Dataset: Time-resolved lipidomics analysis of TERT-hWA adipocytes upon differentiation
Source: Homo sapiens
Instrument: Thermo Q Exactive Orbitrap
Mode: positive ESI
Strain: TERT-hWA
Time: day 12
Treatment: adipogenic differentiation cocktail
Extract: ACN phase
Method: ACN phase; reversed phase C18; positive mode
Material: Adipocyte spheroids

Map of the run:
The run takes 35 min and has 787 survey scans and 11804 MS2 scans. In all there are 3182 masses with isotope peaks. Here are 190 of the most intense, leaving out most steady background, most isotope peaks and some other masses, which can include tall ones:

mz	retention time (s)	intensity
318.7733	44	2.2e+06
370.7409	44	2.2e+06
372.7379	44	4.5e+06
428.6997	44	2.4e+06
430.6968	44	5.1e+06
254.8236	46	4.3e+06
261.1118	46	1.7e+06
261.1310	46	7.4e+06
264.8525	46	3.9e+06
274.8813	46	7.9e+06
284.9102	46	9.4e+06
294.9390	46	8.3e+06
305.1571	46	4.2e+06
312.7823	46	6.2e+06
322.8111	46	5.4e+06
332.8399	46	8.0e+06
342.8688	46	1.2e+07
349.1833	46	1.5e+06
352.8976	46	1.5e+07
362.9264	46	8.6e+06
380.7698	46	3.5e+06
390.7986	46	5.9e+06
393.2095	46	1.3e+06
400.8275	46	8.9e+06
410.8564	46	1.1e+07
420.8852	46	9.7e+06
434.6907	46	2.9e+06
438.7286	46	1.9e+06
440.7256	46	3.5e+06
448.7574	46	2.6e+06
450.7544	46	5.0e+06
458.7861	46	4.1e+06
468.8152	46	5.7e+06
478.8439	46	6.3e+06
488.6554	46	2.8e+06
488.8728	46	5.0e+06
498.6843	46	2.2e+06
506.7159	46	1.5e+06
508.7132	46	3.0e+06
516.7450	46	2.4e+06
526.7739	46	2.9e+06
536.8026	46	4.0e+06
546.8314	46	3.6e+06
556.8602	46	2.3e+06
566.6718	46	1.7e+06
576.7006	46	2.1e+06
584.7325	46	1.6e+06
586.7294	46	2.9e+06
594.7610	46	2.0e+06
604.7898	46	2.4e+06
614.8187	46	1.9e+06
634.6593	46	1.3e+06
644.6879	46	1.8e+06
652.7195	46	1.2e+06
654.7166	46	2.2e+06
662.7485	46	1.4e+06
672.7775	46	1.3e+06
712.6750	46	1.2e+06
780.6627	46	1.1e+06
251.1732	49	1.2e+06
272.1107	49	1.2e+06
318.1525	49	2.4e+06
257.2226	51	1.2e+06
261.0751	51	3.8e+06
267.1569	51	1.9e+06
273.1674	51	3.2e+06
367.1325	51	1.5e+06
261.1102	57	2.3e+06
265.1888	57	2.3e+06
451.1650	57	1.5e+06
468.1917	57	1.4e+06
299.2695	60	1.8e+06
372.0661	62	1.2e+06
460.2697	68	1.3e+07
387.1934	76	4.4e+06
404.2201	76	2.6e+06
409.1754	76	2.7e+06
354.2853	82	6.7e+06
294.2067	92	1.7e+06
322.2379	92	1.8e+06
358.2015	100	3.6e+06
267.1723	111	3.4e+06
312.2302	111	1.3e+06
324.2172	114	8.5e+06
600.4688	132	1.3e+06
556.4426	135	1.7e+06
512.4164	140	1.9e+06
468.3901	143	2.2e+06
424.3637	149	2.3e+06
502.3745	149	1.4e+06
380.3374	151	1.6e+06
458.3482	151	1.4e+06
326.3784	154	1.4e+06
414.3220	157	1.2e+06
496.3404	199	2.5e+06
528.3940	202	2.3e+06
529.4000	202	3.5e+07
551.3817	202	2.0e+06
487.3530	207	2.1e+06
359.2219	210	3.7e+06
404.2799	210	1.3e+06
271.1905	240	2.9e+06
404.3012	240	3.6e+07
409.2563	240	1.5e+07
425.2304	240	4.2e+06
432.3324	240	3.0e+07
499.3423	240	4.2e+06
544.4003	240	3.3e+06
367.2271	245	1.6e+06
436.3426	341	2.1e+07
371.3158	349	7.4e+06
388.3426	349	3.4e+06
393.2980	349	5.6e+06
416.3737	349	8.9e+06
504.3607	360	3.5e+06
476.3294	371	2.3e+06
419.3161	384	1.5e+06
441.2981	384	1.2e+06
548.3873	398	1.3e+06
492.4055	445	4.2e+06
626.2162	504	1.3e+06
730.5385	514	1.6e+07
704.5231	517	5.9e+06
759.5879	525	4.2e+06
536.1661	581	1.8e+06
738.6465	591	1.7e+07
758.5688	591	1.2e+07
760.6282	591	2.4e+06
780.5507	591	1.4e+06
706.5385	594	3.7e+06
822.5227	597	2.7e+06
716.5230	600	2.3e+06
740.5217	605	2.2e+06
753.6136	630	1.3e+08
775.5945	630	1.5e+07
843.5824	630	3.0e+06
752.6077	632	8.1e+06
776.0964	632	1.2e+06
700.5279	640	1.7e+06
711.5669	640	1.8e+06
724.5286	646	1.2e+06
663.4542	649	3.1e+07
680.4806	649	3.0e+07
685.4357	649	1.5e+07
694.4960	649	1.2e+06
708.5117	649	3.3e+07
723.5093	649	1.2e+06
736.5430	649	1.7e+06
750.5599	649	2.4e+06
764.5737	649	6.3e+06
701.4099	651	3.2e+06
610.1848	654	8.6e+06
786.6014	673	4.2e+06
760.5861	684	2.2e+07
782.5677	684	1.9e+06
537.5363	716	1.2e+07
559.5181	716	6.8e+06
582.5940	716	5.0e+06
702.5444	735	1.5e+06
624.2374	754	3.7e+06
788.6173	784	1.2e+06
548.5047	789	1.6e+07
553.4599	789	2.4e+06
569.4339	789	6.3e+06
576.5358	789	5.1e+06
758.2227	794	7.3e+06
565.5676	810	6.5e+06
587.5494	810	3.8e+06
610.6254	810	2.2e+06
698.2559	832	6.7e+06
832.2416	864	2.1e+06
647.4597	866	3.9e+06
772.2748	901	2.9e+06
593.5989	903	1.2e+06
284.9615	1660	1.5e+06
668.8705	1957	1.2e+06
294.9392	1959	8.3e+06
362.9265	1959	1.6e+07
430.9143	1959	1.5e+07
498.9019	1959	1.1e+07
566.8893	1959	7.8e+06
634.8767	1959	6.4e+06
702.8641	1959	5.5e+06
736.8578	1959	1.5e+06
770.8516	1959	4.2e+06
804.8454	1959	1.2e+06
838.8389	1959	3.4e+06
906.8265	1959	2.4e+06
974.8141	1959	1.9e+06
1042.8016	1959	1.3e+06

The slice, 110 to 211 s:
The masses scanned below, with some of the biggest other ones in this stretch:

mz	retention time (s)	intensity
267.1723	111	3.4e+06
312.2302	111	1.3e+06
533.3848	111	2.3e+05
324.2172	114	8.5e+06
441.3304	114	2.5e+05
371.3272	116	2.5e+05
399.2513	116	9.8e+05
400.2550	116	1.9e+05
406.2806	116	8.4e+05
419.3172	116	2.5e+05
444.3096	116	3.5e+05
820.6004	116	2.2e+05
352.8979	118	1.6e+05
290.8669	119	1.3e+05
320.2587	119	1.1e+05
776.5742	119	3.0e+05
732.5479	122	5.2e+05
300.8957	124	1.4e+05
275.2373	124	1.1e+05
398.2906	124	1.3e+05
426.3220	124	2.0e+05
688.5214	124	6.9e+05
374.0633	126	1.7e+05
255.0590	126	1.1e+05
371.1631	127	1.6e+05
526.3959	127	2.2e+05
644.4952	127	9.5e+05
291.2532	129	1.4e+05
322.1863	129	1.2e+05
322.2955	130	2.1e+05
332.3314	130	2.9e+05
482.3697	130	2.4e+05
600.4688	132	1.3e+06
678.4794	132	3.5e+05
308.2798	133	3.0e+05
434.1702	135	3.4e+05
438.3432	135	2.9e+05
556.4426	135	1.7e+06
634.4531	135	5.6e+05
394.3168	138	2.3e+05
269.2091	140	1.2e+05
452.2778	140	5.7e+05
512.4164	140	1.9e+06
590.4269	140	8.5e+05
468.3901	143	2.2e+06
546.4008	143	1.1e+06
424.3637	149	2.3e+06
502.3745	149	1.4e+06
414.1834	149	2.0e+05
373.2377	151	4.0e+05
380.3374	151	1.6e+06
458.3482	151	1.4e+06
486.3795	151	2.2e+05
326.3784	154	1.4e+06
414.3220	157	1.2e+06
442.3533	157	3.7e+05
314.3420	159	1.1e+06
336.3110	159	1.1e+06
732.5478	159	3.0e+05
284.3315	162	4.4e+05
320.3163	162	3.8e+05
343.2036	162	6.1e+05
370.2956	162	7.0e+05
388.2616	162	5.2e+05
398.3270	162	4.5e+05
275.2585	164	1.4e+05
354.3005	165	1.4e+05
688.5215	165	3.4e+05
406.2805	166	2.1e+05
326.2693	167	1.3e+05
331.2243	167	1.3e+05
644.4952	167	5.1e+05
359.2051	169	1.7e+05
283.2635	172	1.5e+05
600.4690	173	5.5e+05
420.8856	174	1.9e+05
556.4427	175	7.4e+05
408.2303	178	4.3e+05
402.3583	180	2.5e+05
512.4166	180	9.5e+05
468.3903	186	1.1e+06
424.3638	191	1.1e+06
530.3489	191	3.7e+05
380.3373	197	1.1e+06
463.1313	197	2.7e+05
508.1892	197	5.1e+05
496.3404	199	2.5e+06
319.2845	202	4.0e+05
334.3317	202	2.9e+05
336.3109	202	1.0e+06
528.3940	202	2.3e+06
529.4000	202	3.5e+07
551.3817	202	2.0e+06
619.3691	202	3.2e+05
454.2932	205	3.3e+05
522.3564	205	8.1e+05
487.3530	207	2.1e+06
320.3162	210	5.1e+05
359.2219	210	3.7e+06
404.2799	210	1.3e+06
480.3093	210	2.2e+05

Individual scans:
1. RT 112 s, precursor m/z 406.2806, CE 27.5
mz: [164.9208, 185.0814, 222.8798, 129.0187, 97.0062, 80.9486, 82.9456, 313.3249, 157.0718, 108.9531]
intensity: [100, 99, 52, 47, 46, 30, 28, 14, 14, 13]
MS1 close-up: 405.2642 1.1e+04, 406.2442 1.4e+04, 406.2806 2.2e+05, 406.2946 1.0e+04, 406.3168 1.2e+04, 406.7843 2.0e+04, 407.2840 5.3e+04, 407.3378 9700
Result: Best ion formula, uncertain: C20H40NO7+. Much of the strong signal is not assigned to this ion.

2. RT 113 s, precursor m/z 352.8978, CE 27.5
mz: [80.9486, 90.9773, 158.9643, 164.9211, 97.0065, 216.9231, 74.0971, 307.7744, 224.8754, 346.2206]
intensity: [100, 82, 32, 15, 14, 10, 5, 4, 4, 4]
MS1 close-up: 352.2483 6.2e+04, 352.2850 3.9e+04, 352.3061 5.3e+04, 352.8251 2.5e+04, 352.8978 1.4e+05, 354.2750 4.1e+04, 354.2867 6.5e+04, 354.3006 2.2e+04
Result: Likely inorganic or metal-containing ion.

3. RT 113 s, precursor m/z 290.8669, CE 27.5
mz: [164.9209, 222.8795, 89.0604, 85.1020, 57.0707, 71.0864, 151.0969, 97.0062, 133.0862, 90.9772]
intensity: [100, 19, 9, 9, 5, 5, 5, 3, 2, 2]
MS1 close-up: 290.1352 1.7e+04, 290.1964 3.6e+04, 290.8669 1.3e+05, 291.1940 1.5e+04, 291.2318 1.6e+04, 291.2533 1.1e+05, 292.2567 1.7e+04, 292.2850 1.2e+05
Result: Likely inorganic or metal-containing ion. The spectrum may be mixed.

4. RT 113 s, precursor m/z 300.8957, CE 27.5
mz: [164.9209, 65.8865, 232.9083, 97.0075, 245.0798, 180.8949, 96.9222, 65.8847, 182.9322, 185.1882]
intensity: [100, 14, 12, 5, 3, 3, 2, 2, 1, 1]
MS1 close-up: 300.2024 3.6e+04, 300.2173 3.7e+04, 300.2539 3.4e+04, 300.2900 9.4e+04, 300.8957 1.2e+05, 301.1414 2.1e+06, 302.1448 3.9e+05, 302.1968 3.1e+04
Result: Likely inorganic or metal-containing ion. The spectrum may be mixed.

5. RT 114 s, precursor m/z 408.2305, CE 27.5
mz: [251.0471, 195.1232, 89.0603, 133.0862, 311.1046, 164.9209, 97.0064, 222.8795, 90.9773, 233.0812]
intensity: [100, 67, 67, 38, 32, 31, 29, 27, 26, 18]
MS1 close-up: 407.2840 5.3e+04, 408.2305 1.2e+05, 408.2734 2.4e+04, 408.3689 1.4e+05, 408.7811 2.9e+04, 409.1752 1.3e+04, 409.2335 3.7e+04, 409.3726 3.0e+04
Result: By mass alone: 133.0862 C6H13O3+, 89.0603 C4H9O2+. No formula scored well. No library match. The spectrum may be mixed.

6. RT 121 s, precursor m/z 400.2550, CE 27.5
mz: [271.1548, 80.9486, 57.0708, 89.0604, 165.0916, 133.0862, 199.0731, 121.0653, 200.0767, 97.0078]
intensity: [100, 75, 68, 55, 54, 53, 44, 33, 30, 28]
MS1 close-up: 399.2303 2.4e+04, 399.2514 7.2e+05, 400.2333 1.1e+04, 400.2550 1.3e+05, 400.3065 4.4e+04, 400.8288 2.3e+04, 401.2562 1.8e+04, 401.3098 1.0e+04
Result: Ion formula C18H40O7P+; adduct and structure open. Likely class: Organic phosphoric acids and derivatives. What was isolated is the M+1 isotope of that ion.

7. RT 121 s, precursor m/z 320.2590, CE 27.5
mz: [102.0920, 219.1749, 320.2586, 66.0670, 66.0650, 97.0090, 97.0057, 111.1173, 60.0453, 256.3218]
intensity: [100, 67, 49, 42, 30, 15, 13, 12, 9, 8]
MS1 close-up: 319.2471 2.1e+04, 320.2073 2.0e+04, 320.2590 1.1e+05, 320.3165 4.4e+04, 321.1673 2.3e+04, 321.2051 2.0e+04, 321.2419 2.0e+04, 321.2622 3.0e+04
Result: By mass alone: 111.1173 C8H15+, 102.0920 C5H12NO+. No formula scored well. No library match.

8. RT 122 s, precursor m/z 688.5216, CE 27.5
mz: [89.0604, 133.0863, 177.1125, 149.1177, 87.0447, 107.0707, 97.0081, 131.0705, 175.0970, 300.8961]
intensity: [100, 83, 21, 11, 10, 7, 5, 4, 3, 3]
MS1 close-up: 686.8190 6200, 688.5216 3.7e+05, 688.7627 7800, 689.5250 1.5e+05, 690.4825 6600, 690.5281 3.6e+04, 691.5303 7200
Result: Likely formula C34H70O12 ([M+NH4]+, ion C34H74NO12+). Likely class: Organooxygen compounds.
Candidates for C34H70O12 [M+NH4]+, with the chance of each:
- CCCCCCCCCCCCOCCOCCOCCOCCOCCOCCOCCOCCOCCOCCOCCO 36%
- CCCCCCCCCCC(C)OCCOCCOCCOCCOCCOCCOCCOCCOCCOCCOCCO (in silico) 4%
- other 60%

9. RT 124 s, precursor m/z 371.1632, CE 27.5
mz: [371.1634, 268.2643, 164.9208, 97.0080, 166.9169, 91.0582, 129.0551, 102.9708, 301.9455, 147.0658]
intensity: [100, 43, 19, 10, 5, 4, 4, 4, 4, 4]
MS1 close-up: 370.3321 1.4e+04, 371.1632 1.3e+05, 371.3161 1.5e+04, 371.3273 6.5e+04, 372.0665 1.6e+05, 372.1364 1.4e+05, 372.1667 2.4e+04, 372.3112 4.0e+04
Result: By mass alone: 147.0658 C6H11O4+, 129.0551 C6H9O3+. No formula scored well. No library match.

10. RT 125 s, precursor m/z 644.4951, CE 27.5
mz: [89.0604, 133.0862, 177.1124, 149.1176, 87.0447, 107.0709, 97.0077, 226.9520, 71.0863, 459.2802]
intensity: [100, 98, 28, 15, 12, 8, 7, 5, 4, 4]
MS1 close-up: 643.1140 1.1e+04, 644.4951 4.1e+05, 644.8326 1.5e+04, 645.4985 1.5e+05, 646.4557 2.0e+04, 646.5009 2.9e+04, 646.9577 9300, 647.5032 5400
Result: Likely formula C32H66O11 ([M+NH4]+, ion C32H70NO11+). Likely class: Organooxygen compounds.
Candidates for C32H66O11 [M+NH4]+, with the chance of each:
- CCCCCCCCCCCCOCCOCCOCCOCCOCCOCCOCCOCCOCCOCCO 37%
- CC(C)CC(C)CC(CC(C)C)OCCOCCOCCOCCOCCOCCOCCOCCOCCOCCO 6%
- CCCCCCCCCCC(C)OCCOCCOCCOCCOCCOCCOCCOCCOCCOCCO (in silico) 4%
- other 53%

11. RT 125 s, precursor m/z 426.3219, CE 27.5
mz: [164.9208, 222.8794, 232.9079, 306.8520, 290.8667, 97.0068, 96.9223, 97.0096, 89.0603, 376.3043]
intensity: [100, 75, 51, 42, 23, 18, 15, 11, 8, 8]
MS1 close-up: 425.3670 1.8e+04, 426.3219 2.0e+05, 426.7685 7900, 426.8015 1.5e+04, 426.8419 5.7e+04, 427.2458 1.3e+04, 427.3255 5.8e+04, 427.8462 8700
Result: Best ion formula, uncertain: C24H44NO5+. Another ion of the same compound would help confirm this. Much of the strong signal is not assigned to this ion.

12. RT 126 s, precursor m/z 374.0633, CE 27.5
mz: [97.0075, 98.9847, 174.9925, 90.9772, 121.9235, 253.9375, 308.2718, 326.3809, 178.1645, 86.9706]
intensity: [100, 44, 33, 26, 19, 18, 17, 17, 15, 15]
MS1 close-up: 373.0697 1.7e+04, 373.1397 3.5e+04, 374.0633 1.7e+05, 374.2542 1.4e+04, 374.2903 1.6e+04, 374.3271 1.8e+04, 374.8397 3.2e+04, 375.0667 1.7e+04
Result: Likely inorganic or metal-containing ion. A better scan would help confirm this.

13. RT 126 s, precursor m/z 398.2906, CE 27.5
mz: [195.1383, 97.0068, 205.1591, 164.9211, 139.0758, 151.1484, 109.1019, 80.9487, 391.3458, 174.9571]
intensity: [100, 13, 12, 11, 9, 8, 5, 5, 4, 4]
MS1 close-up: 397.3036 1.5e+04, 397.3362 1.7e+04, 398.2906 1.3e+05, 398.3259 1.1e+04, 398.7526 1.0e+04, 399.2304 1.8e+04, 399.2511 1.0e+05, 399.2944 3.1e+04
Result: Ion formula C22H40NO5+; adduct and structure open. A better scan would help confirm this.

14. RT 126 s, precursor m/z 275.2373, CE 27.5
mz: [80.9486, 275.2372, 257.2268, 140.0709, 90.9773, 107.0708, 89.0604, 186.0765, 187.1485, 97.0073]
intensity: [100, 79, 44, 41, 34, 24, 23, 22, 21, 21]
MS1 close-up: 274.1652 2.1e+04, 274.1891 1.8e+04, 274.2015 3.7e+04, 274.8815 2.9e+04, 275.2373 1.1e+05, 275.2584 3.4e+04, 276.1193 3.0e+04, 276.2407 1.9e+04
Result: Mass differences fit H2O to 257.2268. Ion formula C19H31O+; adduct and structure open.

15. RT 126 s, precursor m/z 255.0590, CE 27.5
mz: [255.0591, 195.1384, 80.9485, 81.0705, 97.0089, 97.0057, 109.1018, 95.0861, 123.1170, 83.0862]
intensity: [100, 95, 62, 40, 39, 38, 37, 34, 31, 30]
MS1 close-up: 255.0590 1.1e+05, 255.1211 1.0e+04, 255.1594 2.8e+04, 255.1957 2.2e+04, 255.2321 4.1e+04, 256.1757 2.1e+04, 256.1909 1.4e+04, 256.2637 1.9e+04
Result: No formula scored well. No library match. The spectrum may be mixed.

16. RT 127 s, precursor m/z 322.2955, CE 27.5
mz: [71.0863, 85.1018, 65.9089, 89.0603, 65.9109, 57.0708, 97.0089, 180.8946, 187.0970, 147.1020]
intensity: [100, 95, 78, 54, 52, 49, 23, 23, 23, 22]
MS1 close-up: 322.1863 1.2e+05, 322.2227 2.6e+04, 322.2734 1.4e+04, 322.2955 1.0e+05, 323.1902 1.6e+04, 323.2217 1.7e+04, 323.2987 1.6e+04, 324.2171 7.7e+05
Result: Likely formula C17H36O4 ([M+NH4]+, ion C17H40NO4+). Likely class: Organooxygen compounds. The spectrum may be mixed.
Candidates for C17H36O4 [M+NH4]+, with the chance of each:
- 2-[2-(2-undecoxyethoxy)ethoxy]ethanol, CCCCCCCCCCCOCCOCCOCCO 23%
- 2-[2-[2-(4-methyldecoxy)ethoxy]ethoxy]ethanol, CCCCCCC(C)CCCOCCOCCOCCO 9%
- 2-[2-[2-(8-methyldecoxy)ethoxy]ethoxy]ethanol, CCC(C)CCCCCCCOCCOCCOCCO 5%
- 2-[2-[2-(3-methyldecoxy)ethoxy]ethoxy]ethanol, CCCCCCCC(C)CCOCCOCCOCCO 4%
- other 59%

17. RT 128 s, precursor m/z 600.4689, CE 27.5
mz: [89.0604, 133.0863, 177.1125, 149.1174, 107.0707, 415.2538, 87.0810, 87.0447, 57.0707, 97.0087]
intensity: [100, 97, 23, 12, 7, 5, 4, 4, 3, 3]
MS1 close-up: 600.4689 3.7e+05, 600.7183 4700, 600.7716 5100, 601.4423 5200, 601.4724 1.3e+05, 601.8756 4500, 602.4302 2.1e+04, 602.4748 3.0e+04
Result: Likely Polidocanol, CCCCCCCCCCCCOCCOCCOCCOCCOCCOCCOCCOCCOCCO or a close isomer (C30H62O10, [M+NH4]+). Likely class: Organooxygen compounds.

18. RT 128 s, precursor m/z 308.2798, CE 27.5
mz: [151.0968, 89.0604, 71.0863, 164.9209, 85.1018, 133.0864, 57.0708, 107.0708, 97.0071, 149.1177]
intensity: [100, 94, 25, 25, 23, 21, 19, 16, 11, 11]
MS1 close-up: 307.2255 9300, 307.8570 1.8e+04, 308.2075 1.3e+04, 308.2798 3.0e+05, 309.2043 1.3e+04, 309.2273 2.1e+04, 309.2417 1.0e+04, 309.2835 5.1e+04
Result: Tentatively 2-[2-(2-decoxyethoxy)ethoxy]ethanol, CCCCCCCCCCOCCOCCOCCO or a related isomer (C16H34O4, [M+NH4]+). Likely class: Organooxygen compounds.
Candidates for C16H34O4 [M+NH4]+, with the chance of each:
- 2-[2-(2-decoxyethoxy)ethoxy]ethanol, CCCCCCCCCCOCCOCCOCCO 39%
- 2-[2-(2-decan-2-yloxyethoxy)ethoxy]ethanol, CCCCCCCCC(C)OCCOCCOCCO 18%
- other 43%

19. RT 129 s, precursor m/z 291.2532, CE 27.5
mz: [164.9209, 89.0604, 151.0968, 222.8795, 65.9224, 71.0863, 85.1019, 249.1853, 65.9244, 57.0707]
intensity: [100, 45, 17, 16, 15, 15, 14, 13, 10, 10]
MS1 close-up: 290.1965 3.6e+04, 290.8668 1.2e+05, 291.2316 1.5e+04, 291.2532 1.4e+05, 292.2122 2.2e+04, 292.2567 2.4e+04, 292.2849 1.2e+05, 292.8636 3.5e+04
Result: Ion formula C16H35O4+; adduct and structure open. Much of the strong signal is not assigned to this ion. The spectrum may be mixed.

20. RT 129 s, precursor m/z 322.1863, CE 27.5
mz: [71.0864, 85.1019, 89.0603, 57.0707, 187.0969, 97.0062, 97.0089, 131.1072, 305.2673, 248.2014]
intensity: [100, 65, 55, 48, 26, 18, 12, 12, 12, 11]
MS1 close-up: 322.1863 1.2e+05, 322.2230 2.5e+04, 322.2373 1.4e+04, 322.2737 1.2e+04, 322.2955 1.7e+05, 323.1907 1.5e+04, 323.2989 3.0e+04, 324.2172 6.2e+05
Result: Best ion formula, uncertain: C14H28NO7+. The spectrum may be mixed.

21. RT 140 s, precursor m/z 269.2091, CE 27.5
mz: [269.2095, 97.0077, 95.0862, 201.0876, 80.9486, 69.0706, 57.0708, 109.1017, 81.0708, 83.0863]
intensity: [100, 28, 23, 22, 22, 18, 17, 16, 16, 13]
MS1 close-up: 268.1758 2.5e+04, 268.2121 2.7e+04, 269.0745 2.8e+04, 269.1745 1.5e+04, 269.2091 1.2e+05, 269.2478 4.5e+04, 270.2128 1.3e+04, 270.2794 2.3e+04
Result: Likely formula C14H30O3 ([M+Na]+, ion C14H30NaO3+). Likely class: Organooxygen compounds. Another ion of the same compound would help confirm this.

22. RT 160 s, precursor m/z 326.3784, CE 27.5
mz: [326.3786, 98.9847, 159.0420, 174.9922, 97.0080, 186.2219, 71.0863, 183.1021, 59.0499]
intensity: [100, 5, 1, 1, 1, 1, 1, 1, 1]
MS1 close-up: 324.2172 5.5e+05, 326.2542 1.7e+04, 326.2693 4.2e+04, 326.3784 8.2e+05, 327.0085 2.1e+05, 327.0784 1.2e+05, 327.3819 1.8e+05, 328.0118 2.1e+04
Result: Best ion formula, uncertain: C22H48N+. The call may need more than this one scan.

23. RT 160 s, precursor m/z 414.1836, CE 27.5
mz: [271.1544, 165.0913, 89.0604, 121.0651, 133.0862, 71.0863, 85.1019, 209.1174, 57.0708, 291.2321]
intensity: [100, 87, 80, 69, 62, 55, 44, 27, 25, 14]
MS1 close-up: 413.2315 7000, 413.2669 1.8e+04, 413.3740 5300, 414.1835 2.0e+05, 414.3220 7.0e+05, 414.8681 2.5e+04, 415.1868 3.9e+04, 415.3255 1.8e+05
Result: By mass alone: 133.0862 C6H13O3+, 121.0651 C8H9O+, 89.0604 C4H9O2+, 85.1019 C6H13+. No formula scored well. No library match. The spectrum may be mixed.

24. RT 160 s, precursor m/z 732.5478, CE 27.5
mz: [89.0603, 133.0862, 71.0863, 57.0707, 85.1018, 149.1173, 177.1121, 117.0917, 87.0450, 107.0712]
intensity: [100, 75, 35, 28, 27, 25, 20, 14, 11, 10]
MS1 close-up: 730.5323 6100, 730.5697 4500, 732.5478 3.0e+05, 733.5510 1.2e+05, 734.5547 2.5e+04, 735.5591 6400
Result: Tentatively CCCCCCCCCCCCOCCOCCOCCOCCOCCOCCOCCOCCOCCOCCOCCOCCO or a related isomer (C36H74O13, [M+NH4]+). Likely class: Organooxygen compounds.

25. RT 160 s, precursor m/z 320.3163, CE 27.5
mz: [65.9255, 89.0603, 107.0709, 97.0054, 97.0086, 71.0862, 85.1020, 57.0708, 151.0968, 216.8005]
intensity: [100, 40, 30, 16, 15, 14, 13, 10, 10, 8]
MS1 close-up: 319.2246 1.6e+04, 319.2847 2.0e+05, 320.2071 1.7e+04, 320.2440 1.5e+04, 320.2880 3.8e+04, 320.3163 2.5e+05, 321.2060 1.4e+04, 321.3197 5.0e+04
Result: Best ion formula, uncertain: C18H42NO3+. Much of the strong signal is not assigned to this ion.

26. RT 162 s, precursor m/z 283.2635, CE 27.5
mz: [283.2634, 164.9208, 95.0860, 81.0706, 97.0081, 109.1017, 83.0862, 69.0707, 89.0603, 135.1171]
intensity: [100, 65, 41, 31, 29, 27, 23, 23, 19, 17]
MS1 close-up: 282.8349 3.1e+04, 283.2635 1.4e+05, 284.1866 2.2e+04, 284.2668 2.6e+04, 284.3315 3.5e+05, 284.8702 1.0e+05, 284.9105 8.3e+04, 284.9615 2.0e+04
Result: Likely formula C18H34O2 ([M+H]+, ion C18H35O2+).

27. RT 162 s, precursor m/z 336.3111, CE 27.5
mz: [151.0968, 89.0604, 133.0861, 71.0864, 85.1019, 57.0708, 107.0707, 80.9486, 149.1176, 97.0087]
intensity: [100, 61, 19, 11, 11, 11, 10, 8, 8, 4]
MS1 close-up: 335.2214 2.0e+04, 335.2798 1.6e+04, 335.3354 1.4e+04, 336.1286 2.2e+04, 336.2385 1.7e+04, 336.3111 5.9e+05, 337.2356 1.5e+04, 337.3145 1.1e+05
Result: Likely Triethylene Glycol Monododecyl Ether, CCCCCCCCCCCCOCCOCCOCCO or a close isomer (C18H38O4, [M+NH4]+). Likely class: Organooxygen compounds.

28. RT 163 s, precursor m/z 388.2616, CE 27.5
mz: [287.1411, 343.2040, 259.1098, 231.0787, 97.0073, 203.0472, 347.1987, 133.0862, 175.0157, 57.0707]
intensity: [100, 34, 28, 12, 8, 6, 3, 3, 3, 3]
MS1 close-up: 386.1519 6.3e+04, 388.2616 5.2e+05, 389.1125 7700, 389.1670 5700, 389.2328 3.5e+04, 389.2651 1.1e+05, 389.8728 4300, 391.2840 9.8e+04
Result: Mass differences fit C2H7N to 343.2040. Likely formula C20H35O4P ([M+NH4]+, ion C20H39NO4P+).

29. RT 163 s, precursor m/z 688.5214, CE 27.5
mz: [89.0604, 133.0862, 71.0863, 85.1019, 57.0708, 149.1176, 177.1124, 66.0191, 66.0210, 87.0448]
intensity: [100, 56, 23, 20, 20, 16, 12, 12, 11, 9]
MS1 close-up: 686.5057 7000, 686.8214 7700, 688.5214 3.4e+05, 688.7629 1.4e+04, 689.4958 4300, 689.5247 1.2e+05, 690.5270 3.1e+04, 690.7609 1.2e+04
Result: Tentatively CCCCCCCCCCCCOCCOCCOCCOCCOCCOCCOCCOCCOCCOCCOCCO or a related isomer (C34H70O12, [M+NH4]+). Likely class: Organooxygen compounds.

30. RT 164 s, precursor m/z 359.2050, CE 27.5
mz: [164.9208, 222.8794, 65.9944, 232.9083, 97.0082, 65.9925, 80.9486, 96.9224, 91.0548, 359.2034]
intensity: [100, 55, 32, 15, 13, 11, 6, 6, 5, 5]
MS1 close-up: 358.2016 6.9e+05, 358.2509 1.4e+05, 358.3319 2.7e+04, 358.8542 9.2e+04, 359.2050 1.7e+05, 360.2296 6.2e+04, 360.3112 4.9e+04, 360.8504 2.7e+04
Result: Best ion formula, uncertain: C21H28NO4+. What was isolated is the M+1 isotope of that ion.

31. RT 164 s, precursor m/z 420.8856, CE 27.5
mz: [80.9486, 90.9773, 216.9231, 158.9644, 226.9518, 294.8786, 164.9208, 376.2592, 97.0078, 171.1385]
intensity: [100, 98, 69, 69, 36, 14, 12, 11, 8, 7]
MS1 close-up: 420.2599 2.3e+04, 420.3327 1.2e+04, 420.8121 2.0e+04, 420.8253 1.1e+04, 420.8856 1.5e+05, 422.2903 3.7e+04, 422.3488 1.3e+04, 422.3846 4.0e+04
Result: Likely inorganic or metal-containing ion.

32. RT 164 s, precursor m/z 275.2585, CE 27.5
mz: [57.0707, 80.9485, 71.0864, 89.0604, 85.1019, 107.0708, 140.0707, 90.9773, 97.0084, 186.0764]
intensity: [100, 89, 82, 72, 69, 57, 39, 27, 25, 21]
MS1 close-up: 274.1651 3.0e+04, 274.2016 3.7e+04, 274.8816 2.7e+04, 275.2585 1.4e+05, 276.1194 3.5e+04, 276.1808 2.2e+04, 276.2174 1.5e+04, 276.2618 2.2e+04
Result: Tentatively 2-(2-dodecoxyethoxy)ethanol, CCCCCCCCCCCCOCCOCCO or a related isomer (C16H34O3, [M+H]+). Likely class: Organooxygen compounds.

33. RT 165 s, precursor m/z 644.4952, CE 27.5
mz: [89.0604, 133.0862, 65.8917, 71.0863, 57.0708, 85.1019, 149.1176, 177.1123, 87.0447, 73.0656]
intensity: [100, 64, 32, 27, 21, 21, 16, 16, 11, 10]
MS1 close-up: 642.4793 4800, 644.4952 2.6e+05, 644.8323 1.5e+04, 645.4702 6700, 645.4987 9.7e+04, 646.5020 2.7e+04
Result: Tentatively CCCCCCCCCCCCOCCOCCOCCOCCOCCOCCOCCOCCOCCOCCO or a related isomer (C32H66O11, [M+NH4]+). Likely class: Organooxygen compounds.

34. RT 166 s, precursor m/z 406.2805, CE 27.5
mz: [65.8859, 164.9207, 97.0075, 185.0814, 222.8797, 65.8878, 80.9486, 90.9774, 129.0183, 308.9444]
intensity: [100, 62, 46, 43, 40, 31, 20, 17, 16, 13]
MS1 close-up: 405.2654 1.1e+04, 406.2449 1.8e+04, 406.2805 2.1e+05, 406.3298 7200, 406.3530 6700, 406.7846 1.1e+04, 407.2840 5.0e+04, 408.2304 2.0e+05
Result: Best ion formula, uncertain: C20H40NO7+. The call may need more than this one scan. Much of the strong signal is not assigned to this ion.

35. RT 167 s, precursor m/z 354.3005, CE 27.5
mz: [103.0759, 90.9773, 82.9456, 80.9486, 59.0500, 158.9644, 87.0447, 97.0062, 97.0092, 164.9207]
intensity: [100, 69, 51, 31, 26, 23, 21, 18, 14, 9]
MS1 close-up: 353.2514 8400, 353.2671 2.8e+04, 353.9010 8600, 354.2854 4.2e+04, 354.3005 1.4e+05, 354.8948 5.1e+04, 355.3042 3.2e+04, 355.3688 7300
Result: Best ion formula, uncertain: C21H40NO3+. A better scan would help confirm this. Much of the strong signal is not assigned to this ion.

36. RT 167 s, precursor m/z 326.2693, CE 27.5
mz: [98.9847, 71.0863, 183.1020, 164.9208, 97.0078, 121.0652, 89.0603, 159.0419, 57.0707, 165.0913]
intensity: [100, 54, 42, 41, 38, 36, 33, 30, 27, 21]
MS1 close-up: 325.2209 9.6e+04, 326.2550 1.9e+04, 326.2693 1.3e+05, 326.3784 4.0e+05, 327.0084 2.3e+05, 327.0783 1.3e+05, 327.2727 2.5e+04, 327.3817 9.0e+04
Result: Likely formula C19H32O3 ([M+NH4]+, ion C19H36NO3+). The spectrum may be mixed.
Candidates for C19H32O3 [M+NH4]+, with the chance of each:
- 2-[2-[4-(2-methyloctan-2-yl)phenoxy]ethoxy]ethanol, CCCCCCC(C)(C)c1ccc(OCCOCCO)cc1 15%
- 2-[2-(4-nonylphenoxy)ethoxy]ethanol, CCCCCCCCCc1ccc(OCCOCCO)cc1 7%
- 2-[2-(4-nonan-2-ylphenoxy)ethoxy]ethanol, CCCCCCCC(C)c1ccc(OCCOCCO)cc1 3%
- other 75%

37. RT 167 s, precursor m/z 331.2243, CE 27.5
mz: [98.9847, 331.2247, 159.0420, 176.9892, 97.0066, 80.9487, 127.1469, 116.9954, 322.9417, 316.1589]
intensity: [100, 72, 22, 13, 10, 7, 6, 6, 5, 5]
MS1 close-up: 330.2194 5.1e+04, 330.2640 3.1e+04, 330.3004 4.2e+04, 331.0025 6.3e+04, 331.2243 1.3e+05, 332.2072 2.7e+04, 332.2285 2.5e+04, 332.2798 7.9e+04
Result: Likely formula C19H32O3 ([M+Na]+, ion C19H32NaO3+). Another ion of the same compound would help confirm this.

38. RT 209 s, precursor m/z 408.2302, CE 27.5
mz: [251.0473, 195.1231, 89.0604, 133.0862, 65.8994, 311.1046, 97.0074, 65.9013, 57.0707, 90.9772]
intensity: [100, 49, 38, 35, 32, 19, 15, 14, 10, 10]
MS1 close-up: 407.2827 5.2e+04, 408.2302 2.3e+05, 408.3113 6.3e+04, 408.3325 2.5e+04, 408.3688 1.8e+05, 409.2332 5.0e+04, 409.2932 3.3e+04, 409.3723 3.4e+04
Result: By mass alone: 133.0862 C6H13O3+, 89.0604 C4H9O2+. No formula scored well. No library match. The spectrum may be mixed.

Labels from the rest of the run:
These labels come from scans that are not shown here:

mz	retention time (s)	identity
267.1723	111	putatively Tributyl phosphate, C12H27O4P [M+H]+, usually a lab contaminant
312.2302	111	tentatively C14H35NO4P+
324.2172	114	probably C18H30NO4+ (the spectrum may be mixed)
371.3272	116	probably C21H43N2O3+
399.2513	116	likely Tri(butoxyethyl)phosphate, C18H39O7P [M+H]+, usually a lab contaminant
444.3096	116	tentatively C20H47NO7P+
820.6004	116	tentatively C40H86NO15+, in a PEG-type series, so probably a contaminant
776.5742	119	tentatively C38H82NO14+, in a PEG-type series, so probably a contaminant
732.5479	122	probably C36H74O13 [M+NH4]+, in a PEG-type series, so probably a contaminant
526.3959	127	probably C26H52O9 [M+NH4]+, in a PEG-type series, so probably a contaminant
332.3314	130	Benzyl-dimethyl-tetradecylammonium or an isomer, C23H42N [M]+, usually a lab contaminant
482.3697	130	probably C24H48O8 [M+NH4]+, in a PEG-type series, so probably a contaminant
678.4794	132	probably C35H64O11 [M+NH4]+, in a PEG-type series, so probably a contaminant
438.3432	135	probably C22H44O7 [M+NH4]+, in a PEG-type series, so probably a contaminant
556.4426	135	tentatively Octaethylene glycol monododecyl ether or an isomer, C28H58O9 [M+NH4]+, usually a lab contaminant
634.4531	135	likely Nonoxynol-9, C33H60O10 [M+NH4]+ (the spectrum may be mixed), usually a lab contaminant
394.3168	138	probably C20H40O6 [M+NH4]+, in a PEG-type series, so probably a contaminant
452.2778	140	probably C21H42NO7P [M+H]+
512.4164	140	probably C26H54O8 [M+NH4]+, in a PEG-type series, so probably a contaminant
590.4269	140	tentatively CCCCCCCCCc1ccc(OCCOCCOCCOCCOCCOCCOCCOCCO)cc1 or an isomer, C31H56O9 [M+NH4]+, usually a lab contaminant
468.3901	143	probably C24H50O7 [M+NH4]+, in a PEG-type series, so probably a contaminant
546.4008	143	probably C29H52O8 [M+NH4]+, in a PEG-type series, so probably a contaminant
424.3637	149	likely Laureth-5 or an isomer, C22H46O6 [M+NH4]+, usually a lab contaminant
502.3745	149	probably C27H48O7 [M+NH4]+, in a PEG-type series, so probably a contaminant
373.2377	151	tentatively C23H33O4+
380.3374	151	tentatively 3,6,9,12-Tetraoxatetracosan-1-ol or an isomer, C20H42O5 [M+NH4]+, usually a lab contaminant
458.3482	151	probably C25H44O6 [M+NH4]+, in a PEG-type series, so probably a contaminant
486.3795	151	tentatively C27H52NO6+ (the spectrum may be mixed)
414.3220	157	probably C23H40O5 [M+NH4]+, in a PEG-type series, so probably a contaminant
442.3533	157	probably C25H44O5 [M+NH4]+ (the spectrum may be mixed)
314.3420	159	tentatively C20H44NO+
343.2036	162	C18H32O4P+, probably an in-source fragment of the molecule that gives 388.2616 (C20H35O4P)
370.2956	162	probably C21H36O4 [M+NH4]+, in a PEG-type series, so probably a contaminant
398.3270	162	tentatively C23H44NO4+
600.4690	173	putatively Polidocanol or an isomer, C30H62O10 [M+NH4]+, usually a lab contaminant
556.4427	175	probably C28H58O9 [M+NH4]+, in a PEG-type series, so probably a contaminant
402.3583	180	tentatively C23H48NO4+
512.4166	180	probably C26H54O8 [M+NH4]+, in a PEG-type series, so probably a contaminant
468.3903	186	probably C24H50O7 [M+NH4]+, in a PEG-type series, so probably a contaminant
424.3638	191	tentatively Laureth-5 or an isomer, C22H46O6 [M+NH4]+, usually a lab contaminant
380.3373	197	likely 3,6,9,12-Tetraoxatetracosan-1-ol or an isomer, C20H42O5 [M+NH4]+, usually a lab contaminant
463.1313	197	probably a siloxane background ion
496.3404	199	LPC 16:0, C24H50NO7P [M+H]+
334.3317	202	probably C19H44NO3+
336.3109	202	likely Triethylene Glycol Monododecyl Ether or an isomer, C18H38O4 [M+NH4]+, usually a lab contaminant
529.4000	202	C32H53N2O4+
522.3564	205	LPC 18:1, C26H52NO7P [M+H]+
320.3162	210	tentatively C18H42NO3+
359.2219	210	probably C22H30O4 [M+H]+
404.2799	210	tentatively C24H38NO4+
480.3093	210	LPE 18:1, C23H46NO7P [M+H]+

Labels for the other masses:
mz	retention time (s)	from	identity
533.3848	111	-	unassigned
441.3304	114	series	probably a PEG-type polymer or detergent, in a series 44.026 Da apart in neutral mass
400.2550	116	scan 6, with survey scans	probably an isotope peak of 399.2513
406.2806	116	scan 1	tentatively C20H40NO7+ (the spectrum may be mixed)
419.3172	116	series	probably a PEG-type polymer or detergent, in a series 44.026 Da apart in neutral mass
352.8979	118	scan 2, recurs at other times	probably an inorganic or metal-containing ion (perhaps background, or a peak's tail)
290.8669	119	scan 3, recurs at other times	probably an inorganic or metal-containing ion (perhaps background, or a peak's tail)
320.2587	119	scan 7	unassigned
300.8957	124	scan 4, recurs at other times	probably an inorganic or metal-containing ion (perhaps background, or a peak's tail)
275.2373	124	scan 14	probably C19H31O+
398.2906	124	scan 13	probably C22H40NO5+
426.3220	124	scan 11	tentatively C24H44NO5+ (the spectrum may be mixed)
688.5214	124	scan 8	probably C34H70O12 [M+NH4]+, in a PEG-type series, so probably a contaminant
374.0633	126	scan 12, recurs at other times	probably an inorganic or metal-containing ion (perhaps background, or a peak's tail)
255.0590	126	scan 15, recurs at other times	unassigned (perhaps background, or a peak's tail)
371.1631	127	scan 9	unassigned
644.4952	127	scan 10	probably C32H66O11 [M+NH4]+, in a PEG-type series, so probably a contaminant
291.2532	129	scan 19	probably C16H35O4+ (the spectrum may be mixed)
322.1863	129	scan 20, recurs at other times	tentatively C14H28NO7+ (the spectrum may be mixed) (perhaps background, or a peak's tail)
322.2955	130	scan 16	probably C17H36O4 [M+NH4]+ (the spectrum may be mixed)
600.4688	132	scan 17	likely Polidocanol or an isomer, C30H62O10 [M+NH4]+, usually a lab contaminant
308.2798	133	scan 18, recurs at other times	tentatively 2-[2-(2-decoxyethoxy)ethoxy]ethanol or an isomer, C16H34O4 [M+NH4]+, usually a lab contaminant (perhaps background, or a peak's tail)
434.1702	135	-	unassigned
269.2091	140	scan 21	probably C14H30O3 [M+Na]+
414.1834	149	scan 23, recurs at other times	unassigned (perhaps background, or a peak's tail)
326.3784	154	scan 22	tentatively C22H48N+
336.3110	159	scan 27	likely Triethylene Glycol Monododecyl Ether or an isomer, C18H38O4 [M+NH4]+, usually a lab contaminant
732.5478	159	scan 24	tentatively CCCCCCCCCCCCOCCOCCOCCOCCOCCOCCOCCOCCOCCOCCOCCOCCO or an isomer, C36H74O13 [M+NH4]+, usually a lab contaminant
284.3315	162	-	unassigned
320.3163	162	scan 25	tentatively C18H42NO3+ (the spectrum may be mixed)
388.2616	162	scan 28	probably C20H35O4P [M+NH4]+
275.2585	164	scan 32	tentatively 2-(2-dodecoxyethoxy)ethanol or an isomer, C16H34O3 [M+H]+, usually a lab contaminant
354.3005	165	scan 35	tentatively C21H40NO3+ (the spectrum may be mixed)
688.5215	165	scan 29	tentatively CCCCCCCCCCCCOCCOCCOCCOCCOCCOCCOCCOCCOCCOCCOCCO or an isomer, C34H70O12 [M+NH4]+, usually a lab contaminant
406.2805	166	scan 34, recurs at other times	tentatively C20H40NO7+ (the spectrum may be mixed) (perhaps background, or a peak's tail)
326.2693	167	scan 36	probably C19H32O3 [M+NH4]+ (the spectrum may be mixed)
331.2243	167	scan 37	probably C19H32O3 [M+Na]+
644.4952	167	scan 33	tentatively CCCCCCCCCCCCOCCOCCOCCOCCOCCOCCOCCOCCOCCOCCO or an isomer, C32H66O11 [M+NH4]+, usually a lab contaminant
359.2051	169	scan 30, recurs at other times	perhaps an isotope peak of C21H28NO4+ (perhaps background, or a peak's tail)
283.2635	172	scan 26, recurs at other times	probably C18H34O2 [M+H]+ (perhaps background, or a peak's tail)
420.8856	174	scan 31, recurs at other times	probably an inorganic or metal-containing ion (perhaps background, or a peak's tail)
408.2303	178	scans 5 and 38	unassigned
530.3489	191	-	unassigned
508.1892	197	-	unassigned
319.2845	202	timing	probably [M+H]+ of the molecule that gives 336.3109 (likely Triethylene Glycol Monododecyl Ether or an isomer), usually a lab contaminant
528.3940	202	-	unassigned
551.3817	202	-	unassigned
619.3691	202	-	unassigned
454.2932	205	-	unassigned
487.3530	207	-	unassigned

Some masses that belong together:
- At 162 s, 2 masses probably come from one molecule, C20H35O4P: 388.2616 [M+NH4]+ and 343.2036 fragment.
- At 202 s, 2 masses probably come from one molecule, likely Triethylene Glycol Monododecyl Ether or an isomer (C18H38O4), usually a lab contaminant: 336.3109 [M+NH4]+ and 319.2845 [M+H]+.